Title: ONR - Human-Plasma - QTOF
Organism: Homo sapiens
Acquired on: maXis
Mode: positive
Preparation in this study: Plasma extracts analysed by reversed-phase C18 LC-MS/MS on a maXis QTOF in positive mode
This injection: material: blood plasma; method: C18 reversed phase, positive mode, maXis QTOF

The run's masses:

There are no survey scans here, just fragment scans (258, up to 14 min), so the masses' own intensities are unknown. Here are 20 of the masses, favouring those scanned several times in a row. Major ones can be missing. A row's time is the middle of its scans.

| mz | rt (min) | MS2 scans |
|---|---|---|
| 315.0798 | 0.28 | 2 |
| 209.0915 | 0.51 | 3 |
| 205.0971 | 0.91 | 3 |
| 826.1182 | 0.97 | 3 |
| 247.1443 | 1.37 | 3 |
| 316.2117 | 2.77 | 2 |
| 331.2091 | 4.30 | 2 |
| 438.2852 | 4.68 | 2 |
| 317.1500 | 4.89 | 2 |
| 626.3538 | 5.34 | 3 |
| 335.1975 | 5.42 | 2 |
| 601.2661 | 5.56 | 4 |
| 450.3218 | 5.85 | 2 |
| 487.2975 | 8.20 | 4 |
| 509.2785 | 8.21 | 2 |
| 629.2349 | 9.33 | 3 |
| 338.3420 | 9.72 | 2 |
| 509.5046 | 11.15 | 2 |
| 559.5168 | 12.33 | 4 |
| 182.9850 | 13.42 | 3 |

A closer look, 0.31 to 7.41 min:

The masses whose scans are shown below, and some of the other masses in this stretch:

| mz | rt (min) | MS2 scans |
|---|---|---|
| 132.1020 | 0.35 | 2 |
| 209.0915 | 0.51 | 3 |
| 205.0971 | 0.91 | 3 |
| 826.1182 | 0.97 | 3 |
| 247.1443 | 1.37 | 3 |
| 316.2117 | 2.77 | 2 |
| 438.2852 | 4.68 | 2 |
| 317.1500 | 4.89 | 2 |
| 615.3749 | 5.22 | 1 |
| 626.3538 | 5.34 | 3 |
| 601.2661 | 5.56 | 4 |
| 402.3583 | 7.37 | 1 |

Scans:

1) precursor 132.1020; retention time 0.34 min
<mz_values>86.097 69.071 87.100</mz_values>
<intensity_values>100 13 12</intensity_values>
Ion C6H14NO2+, likely [M+H]+ of C6H13NO2; structure open. Estimated probability 0.97. Likely class: Carboxylic acids and derivatives.
Chance of each structure for C6H13NO2 [M+H]+:
  2-(propylamino)propanoic acid, CCCNC(C)C(=O)O 0.10
  Leucine, CC(C)CC(N)C(=O)O 0.09
  something else 0.81
Fragment ions:
  m/z 86.097 C5H12N+ (CH2O2 lost)

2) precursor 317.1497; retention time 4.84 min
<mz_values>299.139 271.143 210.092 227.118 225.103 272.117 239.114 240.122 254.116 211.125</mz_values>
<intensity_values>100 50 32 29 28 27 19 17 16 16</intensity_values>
Ion C17H21N2O4+, likely [M+H]+ of C17H20N2O4; structure open. Estimated probability 0.83.
Fragment ions:
  m/z 299.139 C17H19N2O3+ (H2O lost)
  m/z 272.117 C15H16N2O3+•
  m/z 271.143 C16H19N2O2+ (CH2O2 lost)
  m/z 239.114 C12H17NO4+•
  m/z 227.118 C14H15N2O+ (C3H6O3 lost)
  m/z 225.103 C14H13N2O+ (C3H8O3 lost)
  m/z 210.092 C14H12NO+

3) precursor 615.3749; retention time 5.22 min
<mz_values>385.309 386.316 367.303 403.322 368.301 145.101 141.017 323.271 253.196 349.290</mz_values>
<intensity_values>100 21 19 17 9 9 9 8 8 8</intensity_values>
Ion C32H55O11+, likely [M+H]+ of C32H54O11; structure open. Estimated probability 0.90. Likely class: Steroids and steroid derivatives.
Fragment ions:
  m/z 403.322 C26H43O3+
  m/z 385.309 C26H41O2+
  m/z 253.196 C19H25+
  m/z 145.101 C11H13+
  m/z 141.017 C6H5O4+

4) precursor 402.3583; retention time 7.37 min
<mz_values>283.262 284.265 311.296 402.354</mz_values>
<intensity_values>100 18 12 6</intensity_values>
Ion formula C23H48NO4+; adduct and structure open. Estimated probability 0.93.
Fragment ions:
  m/z 402.354 C23H48NO4+ precursor
  m/z 283.262 C18H35O2+

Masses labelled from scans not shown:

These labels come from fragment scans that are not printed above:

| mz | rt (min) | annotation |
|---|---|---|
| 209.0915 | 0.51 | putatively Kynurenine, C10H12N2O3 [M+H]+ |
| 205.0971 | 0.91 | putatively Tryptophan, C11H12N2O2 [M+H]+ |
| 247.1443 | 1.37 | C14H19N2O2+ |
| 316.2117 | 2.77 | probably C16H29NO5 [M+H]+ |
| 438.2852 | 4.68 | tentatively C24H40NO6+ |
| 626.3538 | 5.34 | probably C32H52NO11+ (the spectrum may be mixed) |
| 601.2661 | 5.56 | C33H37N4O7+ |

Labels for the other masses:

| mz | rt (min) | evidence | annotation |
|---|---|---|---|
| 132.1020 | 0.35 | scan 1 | probably C6H13NO2 [M+H]+ |
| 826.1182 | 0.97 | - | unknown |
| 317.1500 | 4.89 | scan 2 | probably C17H20N2O4 [M+H]+ |
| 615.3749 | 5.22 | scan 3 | probably C32H54O11 [M+H]+ |
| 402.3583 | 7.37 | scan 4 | C23H48NO4+ |